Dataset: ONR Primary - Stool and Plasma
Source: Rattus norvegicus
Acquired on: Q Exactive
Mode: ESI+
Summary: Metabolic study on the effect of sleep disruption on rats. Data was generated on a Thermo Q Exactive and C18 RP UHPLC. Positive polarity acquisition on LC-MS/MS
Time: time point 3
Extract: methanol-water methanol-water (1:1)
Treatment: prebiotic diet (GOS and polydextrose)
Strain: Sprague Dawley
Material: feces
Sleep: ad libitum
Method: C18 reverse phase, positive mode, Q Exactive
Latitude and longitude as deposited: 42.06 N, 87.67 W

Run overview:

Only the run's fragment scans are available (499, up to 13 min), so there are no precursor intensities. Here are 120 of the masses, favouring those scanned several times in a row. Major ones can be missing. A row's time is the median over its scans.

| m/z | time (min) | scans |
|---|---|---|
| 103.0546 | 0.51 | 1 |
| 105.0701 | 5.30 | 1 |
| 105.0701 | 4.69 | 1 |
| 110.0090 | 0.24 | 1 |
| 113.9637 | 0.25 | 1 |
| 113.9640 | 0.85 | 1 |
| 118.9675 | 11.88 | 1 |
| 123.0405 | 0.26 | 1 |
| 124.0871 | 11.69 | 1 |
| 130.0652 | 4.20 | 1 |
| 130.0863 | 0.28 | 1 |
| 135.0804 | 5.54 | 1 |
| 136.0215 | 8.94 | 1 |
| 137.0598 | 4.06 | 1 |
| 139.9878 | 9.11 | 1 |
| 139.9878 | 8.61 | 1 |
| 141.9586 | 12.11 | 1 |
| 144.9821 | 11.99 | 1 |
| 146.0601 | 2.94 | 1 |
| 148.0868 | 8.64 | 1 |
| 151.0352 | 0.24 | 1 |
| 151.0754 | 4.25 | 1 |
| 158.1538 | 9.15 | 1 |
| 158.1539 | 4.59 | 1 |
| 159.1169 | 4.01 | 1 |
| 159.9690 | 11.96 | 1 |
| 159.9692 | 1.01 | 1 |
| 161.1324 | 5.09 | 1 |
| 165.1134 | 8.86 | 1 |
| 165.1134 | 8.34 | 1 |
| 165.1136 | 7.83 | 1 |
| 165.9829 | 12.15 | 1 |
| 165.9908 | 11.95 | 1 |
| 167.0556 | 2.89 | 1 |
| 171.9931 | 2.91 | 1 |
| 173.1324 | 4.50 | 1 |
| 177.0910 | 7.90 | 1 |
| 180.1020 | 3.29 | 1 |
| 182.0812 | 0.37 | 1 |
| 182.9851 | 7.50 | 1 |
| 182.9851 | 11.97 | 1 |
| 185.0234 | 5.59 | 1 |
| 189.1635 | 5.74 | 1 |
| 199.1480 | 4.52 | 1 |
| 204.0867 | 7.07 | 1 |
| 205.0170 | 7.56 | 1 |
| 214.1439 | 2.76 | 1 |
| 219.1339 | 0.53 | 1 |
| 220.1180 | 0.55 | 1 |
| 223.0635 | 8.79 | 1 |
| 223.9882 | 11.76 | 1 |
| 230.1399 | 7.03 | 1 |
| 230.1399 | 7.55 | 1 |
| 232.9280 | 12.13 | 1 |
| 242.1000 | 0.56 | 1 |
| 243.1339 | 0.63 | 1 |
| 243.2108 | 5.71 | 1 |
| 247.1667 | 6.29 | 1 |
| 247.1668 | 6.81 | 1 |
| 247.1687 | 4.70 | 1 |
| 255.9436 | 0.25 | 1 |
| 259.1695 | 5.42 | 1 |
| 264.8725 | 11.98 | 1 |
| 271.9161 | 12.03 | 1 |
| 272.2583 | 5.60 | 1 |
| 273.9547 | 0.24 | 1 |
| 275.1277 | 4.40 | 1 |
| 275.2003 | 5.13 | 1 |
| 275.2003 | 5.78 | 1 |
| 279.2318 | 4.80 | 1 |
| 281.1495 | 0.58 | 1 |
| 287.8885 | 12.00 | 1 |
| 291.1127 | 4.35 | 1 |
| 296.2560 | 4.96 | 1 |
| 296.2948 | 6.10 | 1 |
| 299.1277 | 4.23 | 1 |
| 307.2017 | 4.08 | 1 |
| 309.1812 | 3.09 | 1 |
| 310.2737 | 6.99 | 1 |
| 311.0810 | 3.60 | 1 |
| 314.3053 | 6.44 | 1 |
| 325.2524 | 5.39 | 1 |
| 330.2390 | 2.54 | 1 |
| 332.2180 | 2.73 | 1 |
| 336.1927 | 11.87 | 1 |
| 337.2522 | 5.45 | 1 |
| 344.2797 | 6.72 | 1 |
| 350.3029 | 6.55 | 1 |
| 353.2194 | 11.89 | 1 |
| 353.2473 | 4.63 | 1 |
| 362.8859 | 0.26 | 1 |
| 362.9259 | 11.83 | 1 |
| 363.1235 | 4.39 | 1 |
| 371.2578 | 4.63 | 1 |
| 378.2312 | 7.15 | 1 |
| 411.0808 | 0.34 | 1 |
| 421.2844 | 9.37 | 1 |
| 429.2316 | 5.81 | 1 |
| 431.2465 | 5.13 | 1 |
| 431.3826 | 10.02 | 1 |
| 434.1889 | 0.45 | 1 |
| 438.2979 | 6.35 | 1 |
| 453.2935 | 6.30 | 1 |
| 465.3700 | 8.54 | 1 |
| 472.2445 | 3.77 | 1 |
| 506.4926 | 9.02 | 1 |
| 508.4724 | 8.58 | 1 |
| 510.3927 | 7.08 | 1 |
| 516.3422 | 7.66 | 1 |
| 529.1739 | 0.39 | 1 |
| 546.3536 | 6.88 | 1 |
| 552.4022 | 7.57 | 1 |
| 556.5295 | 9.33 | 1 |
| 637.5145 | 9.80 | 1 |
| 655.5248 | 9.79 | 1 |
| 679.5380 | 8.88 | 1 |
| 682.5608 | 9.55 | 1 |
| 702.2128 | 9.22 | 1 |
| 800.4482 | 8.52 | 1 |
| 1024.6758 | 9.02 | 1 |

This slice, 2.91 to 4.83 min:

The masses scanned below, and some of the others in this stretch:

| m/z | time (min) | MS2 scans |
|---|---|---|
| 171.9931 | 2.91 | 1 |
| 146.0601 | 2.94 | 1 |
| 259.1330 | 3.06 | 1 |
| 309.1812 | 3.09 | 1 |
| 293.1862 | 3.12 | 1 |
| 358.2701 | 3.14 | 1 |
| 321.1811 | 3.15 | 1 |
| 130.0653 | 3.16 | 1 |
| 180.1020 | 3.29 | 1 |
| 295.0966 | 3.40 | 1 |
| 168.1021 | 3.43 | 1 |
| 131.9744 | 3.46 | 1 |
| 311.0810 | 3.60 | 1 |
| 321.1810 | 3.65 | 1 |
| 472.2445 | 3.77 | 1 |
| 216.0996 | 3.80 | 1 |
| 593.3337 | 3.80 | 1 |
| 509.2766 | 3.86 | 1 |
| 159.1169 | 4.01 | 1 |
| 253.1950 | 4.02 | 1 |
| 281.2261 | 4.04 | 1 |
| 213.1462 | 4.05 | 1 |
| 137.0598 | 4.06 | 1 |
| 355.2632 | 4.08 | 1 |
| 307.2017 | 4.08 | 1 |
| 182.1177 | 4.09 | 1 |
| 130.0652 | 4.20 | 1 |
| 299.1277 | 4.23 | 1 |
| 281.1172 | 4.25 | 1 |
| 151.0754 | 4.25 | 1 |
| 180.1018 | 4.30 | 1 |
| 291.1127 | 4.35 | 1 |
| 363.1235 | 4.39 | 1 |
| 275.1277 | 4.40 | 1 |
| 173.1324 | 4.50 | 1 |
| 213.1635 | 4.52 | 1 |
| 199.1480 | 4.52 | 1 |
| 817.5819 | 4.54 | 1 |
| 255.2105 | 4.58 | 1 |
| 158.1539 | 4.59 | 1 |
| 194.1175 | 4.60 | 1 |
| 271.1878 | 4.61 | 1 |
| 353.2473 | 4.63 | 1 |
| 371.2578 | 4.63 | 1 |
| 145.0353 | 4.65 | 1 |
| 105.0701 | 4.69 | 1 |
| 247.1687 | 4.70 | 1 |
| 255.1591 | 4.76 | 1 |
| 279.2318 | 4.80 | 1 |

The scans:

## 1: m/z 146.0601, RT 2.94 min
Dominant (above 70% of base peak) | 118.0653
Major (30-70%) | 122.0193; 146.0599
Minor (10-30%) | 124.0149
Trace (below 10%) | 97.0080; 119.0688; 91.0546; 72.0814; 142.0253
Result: The ion is C9H8NO+. Estimated probability 1.00.
Peak formulas, by exact mass:
91.0546 C7H7+ loss of C2HNO
118.0653 C8H8N+ loss of CO
146.0599 C9H8NO+ (precursor)

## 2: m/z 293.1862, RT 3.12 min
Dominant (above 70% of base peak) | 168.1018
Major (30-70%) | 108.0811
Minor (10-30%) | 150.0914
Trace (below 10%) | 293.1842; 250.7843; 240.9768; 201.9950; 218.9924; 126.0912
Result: The ion is C16H25N2O3+. Estimated probability 0.98.
Peak formulas, by exact mass:
108.0811 C7H10N+
150.0914 C9H12NO+
168.1018 C9H14NO2+
293.1842 C16H25N2O3+ (precursor)

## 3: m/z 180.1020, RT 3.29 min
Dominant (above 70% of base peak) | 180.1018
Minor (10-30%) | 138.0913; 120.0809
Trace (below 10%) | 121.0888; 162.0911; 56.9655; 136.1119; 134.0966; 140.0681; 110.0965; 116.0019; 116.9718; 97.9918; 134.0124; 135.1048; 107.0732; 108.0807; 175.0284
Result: The ion is C10H14NO2+. Estimated probability 0.99.
Peak formulas, by exact mass:
108.0807 C7H10N+ loss of C3H4O2
110.0965 C7H12N+ loss of C3H2O2
120.0809 C8H10N+ loss of C2H4O2
121.0888 C8H11N+•
134.0966 C9H12N+ loss of CH2O2
136.1119 C9H14N+ loss of CO2
138.0913 C8H12NO+ loss of C2H2O
162.0911 C10H12NO+ loss of H2O
180.1018 C10H14NO2+ (precursor)

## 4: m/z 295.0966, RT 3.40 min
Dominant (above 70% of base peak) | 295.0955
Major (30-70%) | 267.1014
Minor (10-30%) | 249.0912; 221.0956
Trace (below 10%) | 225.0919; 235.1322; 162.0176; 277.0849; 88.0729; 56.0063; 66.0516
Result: The ion is C18H15O4+. Estimated probability 1.00.
Peak formulas, by exact mass:
221.0956 C16H13O+ loss of C2H2O3
225.0919 C15H13O2+ loss of C3H2O2
249.0912 C17H13O2+ loss of CH2O2
267.1014 C17H15O3+ loss of CO
295.0955 C18H15O4+ (precursor)

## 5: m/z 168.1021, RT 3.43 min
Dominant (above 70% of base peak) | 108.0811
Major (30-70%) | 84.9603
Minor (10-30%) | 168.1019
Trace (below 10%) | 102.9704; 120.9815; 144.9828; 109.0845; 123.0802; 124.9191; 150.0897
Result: C9H14NO2+; most likely C9H13NO2 as [M+H]+. No structure assigned. Estimated probability 0.99.
Peak formulas, by exact mass:
108.0811 C7H10N+ loss of C2H4O2
168.1019 C9H14NO2+ (precursor)

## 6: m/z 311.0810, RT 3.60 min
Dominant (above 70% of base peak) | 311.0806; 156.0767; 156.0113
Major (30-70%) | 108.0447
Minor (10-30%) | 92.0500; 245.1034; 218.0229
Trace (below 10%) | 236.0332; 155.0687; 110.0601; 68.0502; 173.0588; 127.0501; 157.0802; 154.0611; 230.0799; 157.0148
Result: [M+H]+, C12H14N4O4S, COc1cc(NS(=O)(=O)c2ccc(N)cc2)nc(OC)n1, Sulfadimethoxine [level 2] Ambiguous: Sulfadoxine (COc1ncnc(NS(=O)(=O)c2ccc(N)cc2)c1OC) fits too.
Peak formulas, by exact mass:
92.0500 C6H6N+
108.0447 C6H6NO+
110.0601 C6H8NO+
127.0501 C5H7N2O2+
154.0611 C6H8N3O2+
156.0113 C6H6NO2S+
156.0767 C6H10N3O2+
218.0229 C6H8N3O4S+ loss of C6H7N
245.1034 C12H13N4O2+ loss of H2O2S
311.0806 C12H15N4O4S+ (precursor)

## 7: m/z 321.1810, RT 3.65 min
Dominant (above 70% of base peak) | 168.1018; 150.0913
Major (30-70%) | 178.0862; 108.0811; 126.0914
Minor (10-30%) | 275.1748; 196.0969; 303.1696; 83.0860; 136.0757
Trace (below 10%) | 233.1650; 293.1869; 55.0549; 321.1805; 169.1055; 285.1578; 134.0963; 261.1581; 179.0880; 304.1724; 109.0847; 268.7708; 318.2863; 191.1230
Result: C17H25N2O4+; most likely C17H24N2O4 as [M+H]+. No structure assigned. Estimated probability 0.92.
Peak formulas, by exact mass:
55.0549 C4H7+
83.0860 C6H11+
108.0811 C7H10N+
126.0914 C7H12NO+
134.0963 C9H12N+
136.0757 C8H10NO+
150.0913 C9H12NO+
168.1018 C9H14NO2+
178.0862 C10H12NO2+
196.0969 C10H14NO3+
233.1650 C14H21N2O+ loss of C3H4O3
293.1869 C16H25N2O3+ loss of CO
321.1805 C17H25N2O4+ (precursor)

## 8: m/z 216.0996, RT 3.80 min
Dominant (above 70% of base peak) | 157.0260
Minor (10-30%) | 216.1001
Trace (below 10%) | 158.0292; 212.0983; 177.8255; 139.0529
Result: The ion is C11H15NNaO2+. Another ion of the same compound would help confirm this. Estimated probability 0.98.
Peak formulas, by exact mass:
157.0260 C8H6NaO2+ loss of C3H9N
216.1001 C11H15NNaO2+ (precursor)

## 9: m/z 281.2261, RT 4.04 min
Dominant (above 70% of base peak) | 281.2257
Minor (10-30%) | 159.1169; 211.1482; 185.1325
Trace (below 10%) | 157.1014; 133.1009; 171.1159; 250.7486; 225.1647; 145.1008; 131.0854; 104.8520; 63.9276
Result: The ion is C21H29+. Estimated probability 0.99.
Peak formulas, by exact mass:
131.0854 C10H11+
133.1009 C10H13+
145.1008 C11H13+
157.1014 C12H13+
159.1169 C12H15+
185.1325 C14H17+ loss of C7H12
211.1482 C16H19+ loss of C5H10
225.1647 C17H21+ loss of C4H8
281.2257 C21H29+ (precursor)

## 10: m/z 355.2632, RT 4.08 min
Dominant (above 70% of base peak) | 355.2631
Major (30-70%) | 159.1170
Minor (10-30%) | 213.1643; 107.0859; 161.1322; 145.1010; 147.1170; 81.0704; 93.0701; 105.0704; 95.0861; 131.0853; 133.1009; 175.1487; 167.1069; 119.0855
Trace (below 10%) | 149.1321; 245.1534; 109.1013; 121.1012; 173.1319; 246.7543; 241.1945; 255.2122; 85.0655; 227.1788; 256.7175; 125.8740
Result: The ion is C24H35O2+. Estimated probability 1.00.
Peak formulas, by exact mass:
81.0704 C6H9+
85.0655 C5H9O+
93.0701 C7H9+
95.0861 C7H11+
105.0704 C8H9+
107.0859 C8H11+
109.1013 C8H13+
119.0855 C9H11+
121.1012 C9H13+
131.0853 C10H11+
133.1009 C10H13+
145.1010 C11H13+
147.1170 C11H15+
149.1321 C11H17+
159.1170 C12H15+
161.1322 C12H17+
167.1069 C10H15O2+
173.1319 C13H17+
175.1487 C13H19+
213.1643 C16H21+
227.1788 C17H23+
241.1945 C18H25+
245.1534 C16H21O2+
355.2631 C24H35O2+ (precursor)

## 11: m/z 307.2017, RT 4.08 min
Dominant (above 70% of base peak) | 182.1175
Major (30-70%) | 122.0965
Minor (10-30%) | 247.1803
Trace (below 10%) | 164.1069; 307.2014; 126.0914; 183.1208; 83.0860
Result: Tentative composition C17H27N2O3+. Estimated probability 0.51.
Peak formulas, by exact mass:
83.0860 C6H11+
122.0965 C8H12N+
126.0914 C7H12NO+
164.1069 C10H14NO+
182.1175 C10H16NO2+
247.1803 C15H23N2O+ loss of C2H4O2
307.2014 C17H27N2O3+ (precursor)

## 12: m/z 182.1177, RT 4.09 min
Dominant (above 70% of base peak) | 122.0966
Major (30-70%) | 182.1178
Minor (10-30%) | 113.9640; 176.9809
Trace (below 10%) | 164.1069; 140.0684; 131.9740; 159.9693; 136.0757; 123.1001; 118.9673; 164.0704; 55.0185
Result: C10H16NO2+; most likely C10H15NO2 as [M+H]+. No structure assigned. Estimated probability 0.96.
Peak formulas, by exact mass:
122.0966 C8H12N+ loss of C2H4O2
136.0757 C8H10NO+ loss of C2H6O
164.1069 C10H14NO+ loss of H2O
182.1178 C10H16NO2+ (precursor)

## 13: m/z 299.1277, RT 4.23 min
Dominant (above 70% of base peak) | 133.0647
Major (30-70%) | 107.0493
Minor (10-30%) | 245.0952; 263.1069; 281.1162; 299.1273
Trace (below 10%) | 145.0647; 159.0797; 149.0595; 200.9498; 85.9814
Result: C18H18O4, seen as [M+H]+. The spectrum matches Enterolactone, O=C1OCC(Cc2cccc(O)c2)C1Cc1cccc(O)c1 (MSI level 2).
Peak formulas, by exact mass:
107.0493 C7H7O+ from *Cc1cccc(O)c1
133.0647 C9H9O+
145.0647 C10H9O+
149.0595 C9H9O2+
263.1069 C18H15O2+ loss of 2 H2O
299.1273 C18H19O4+ (precursor)

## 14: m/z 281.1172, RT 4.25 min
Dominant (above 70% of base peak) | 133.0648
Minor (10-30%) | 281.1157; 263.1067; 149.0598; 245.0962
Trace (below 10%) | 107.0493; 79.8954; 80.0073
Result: Appears at about the same time as scan 13, and the two masses fit one molecule, C18H18O4, as [M+H]+ there and [M+H-H2O]+ here. That would make the ion C18H17O3+.
Peak formulas, by exact mass:
107.0493 C7H7O+
133.0648 C9H9O+
149.0598 C9H9O2+
245.0962 C18H13O+ loss of 2 H2O
263.1067 C18H15O2+ loss of H2O
281.1157 C18H17O3+ (precursor)

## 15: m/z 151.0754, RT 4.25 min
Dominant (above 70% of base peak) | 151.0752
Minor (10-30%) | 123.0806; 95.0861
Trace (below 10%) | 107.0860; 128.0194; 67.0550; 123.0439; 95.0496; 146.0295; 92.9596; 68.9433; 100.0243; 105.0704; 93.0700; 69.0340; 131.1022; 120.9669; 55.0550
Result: The ion is C9H11O2+. Estimated probability 1.00.
Peak formulas, by exact mass:
55.0550 C4H7+ loss of C5H4O2
67.0550 C5H7+ loss of C4H4O2
69.0340 C4H5O+ loss of C5H6O
93.0700 C7H9+ loss of C2H2O2
95.0496 C6H7O+ loss of C3H4O
95.0861 C7H11+ loss of C2O2
105.0704 C8H9+ loss of CH2O2
107.0860 C8H11+ loss of CO2
123.0439 C7H7O2+ loss of C2H4
123.0806 C8H11O+ loss of CO
151.0752 C9H11O2+ (precursor)

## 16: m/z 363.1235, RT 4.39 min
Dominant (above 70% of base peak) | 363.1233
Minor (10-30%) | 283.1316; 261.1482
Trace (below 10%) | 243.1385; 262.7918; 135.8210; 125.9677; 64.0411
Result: C17H24NaO5S+; most likely C17H24O5S as [M+Na]+. No structure assigned. Another ion of the same compound would help confirm this. Estimated probability 0.90.
Peak formulas, by exact mass:
261.1482 C16H21O3+
283.1316 C16H20NaO3+ loss of CH4O2S
363.1233 C17H24NaO5S+ (precursor)

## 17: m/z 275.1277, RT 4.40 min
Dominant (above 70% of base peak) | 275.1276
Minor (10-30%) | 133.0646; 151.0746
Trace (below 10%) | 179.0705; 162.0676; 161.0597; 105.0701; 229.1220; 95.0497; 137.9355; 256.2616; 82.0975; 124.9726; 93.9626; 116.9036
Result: The ion is C16H19O4+. Estimated probability 0.99.
Peak formulas, by exact mass:
95.0497 C6H7O+
105.0701 C8H9+
133.0646 C9H9O+
151.0746 C9H11O2+
161.0597 C10H9O2+
162.0676 C10H10O2+•
179.0705 C10H11O3+ loss of C6H8O
229.1220 C15H17O2+ loss of CH2O2
275.1276 C16H19O4+ (precursor)

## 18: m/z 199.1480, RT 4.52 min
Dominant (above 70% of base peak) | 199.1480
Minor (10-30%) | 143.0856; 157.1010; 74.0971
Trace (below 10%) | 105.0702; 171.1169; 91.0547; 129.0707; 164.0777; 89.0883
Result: The ion is C15H19+. Estimated probability 1.00.
Peak formulas, by exact mass:
91.0547 C7H7+
105.0702 C8H9+ loss of C7H10
129.0707 C10H9+ loss of C5H10
143.0856 C11H11+ loss of C4H8
157.1010 C12H13+ loss of C3H6
171.1169 C13H15+ loss of C2H4
199.1480 C15H19+ (precursor)

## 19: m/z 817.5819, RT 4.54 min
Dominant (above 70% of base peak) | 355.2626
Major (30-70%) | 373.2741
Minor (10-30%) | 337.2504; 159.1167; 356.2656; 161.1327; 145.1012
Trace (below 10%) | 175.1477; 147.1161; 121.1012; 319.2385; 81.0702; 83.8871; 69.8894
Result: The ion is C48H81O10+. Estimated probability 1.00.
Peak formulas, by exact mass:
81.0702 C6H9+
121.1012 C9H13+
145.1012 C11H13+
147.1161 C11H15+
159.1167 C12H15+
161.1327 C12H17+
175.1477 C13H19+
355.2626 C24H35O2+
373.2741 C24H37O3+

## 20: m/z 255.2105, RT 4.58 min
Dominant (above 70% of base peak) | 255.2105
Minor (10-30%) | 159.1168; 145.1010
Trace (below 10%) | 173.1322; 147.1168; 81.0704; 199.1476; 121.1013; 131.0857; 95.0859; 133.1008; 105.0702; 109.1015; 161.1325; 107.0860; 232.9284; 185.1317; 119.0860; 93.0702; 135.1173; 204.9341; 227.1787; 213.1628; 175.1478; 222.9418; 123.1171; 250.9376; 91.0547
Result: The ion is C19H27+. Estimated probability 1.00.
Peak formulas, by exact mass:
81.0704 C6H9+
91.0547 C7H7+
93.0702 C7H9+
95.0859 C7H11+
105.0702 C8H9+
107.0860 C8H11+
109.1015 C8H13+
119.0860 C9H11+
121.1013 C9H13+
123.1171 C9H15+
131.0857 C10H11+
133.1008 C10H13+
135.1173 C10H15+
145.1010 C11H13+
147.1168 C11H15+
159.1168 C12H15+ loss of C7H12
161.1325 C12H17+ loss of C7H10
173.1322 C13H17+ loss of C6H10
175.1478 C13H19+ loss of C6H8
199.1476 C15H19+ loss of C4H8
255.2105 C19H27+ (precursor)

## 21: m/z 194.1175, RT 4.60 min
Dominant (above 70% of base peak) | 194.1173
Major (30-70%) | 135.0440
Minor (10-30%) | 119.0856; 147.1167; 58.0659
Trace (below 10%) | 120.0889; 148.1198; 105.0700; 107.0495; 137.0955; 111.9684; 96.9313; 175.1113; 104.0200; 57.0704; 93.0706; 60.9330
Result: The ion is C11H16NO2+. Estimated probability 1.00.
Peak formulas, by exact mass:
58.0659 C3H8N+
105.0700 C8H9+ loss of C3H7NO2
107.0495 C7H7O+ loss of C4H9NO
119.0856 C9H11+ loss of C2H5NO2
135.0440 C8H7O2+ loss of C3H9N
194.1173 C11H16NO2+ (precursor)
Ranked candidates for C11H16NO2 [M]+:
(4-carboxyphenyl)methyl-trimethylazanium, C[N+](C)(C)Cc1ccc(C(=O)O)cc1 (21%)
something else (79%)

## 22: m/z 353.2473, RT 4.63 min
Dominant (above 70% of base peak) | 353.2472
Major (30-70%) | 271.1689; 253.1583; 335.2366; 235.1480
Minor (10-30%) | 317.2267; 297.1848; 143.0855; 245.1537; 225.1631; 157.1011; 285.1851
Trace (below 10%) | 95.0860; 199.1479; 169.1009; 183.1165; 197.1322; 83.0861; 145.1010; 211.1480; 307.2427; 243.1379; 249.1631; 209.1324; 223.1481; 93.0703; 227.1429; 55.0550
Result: The ion is C24H33O2+. Estimated probability 0.99.
Peak formulas, by exact mass:
55.0550 C4H7+
83.0861 C6H11+
93.0703 C7H9+
95.0860 C7H11+
143.0855 C11H11+
145.1010 C11H13+
157.1011 C12H13+
169.1009 C13H13+
183.1165 C14H15+
197.1322 C15H17+
199.1479 C15H19+
209.1324 C16H17+
211.1480 C16H19+
223.1481 C17H19+
227.1429 C16H19O+
235.1480 C18H19+
243.1379 C16H19O2+
245.1537 C16H21O2+
253.1583 C18H21O+
271.1689 C18H23O2+ loss of C6H10
285.1851 C19H25O2+ loss of C5H8
297.1848 C20H25O2+ loss of C4H8
307.2427 C23H31+ loss of CH2O2
317.2267 C24H29+ loss of 2 H2O
335.2366 C24H31O+ loss of H2O
353.2472 C24H33O2+ (precursor)

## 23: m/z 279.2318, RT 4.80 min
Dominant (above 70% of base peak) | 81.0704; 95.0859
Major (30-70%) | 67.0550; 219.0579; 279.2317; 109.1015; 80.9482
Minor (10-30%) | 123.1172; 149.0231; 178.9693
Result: The ion is C18H31O2+. Estimated probability 1.00.
Peak formulas, by exact mass:
67.0550 C5H7+
81.0704 C6H9+
95.0859 C7H11+
109.1015 C8H13+
123.1172 C9H15+
279.2317 C18H31O2+ (precursor)

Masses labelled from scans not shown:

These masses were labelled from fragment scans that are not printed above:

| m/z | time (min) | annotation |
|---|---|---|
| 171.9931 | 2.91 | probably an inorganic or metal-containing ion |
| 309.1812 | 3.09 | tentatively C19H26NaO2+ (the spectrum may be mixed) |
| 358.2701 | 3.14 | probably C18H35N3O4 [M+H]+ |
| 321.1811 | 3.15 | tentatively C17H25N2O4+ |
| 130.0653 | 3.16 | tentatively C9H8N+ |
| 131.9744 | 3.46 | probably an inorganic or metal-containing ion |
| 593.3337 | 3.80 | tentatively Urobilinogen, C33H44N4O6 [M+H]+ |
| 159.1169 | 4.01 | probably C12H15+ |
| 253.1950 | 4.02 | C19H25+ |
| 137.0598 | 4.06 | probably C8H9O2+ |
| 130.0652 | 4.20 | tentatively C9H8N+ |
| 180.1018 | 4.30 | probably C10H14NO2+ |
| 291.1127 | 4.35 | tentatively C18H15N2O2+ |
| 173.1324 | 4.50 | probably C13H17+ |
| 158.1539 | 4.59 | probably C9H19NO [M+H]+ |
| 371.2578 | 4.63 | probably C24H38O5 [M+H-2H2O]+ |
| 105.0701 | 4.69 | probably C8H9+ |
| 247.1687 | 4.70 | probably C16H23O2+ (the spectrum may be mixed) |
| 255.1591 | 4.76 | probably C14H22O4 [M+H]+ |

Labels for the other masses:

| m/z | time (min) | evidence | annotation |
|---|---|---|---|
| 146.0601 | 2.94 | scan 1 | C9H8NO+ |
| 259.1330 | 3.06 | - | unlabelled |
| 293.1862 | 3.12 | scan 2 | C16H25N2O3+ |
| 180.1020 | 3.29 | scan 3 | C10H14NO2+ |
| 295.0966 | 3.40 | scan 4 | C18H15O4+ |
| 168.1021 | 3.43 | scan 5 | probably C9H13NO2 [M+H]+ |
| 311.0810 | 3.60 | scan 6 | putatively Sulfadimethoxine or an isomer, C12H14N4O4S [M+H]+, often an added standard |
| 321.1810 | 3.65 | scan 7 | probably C17H24N2O4 [M+H]+ |
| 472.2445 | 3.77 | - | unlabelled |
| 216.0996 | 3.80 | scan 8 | probably C11H15NNaO2+ |
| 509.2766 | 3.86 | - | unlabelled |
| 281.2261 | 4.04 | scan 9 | C21H29+ |
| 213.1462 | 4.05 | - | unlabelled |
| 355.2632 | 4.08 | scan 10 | C24H35O2+ |
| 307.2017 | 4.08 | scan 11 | tentatively C17H27N2O3+ |
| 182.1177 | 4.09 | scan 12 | probably C10H15NO2 [M+H]+ |
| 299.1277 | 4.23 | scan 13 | putatively Enterolactone, C18H18O4 [M+H]+ |
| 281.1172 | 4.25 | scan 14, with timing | probably [M+H-H2O]+ of the molecule that gives 299.1277 (putatively Enterolactone) |
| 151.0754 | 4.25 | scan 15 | C9H11O2+ |
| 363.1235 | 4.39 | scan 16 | probably C17H24O5S [M+Na]+ |
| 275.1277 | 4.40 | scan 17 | C16H19O4+ |
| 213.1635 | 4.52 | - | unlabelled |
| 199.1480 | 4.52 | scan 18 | C15H19+ |
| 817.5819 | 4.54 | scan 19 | C48H81O10+ |
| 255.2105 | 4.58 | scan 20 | C19H27+ |
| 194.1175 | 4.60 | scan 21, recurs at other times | C11H16NO2+ (perhaps background, or a peak's tail) |
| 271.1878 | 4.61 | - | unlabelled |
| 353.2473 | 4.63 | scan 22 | C24H33O2+ |
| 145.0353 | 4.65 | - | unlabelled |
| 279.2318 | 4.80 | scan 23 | C18H31O2+ |

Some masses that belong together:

- At 4.23 min, 2 masses probably come from one molecule, putatively Enterolactone (C18H18O4): 299.1277 [M+H]+ and 281.1172 [M+H-H2O]+.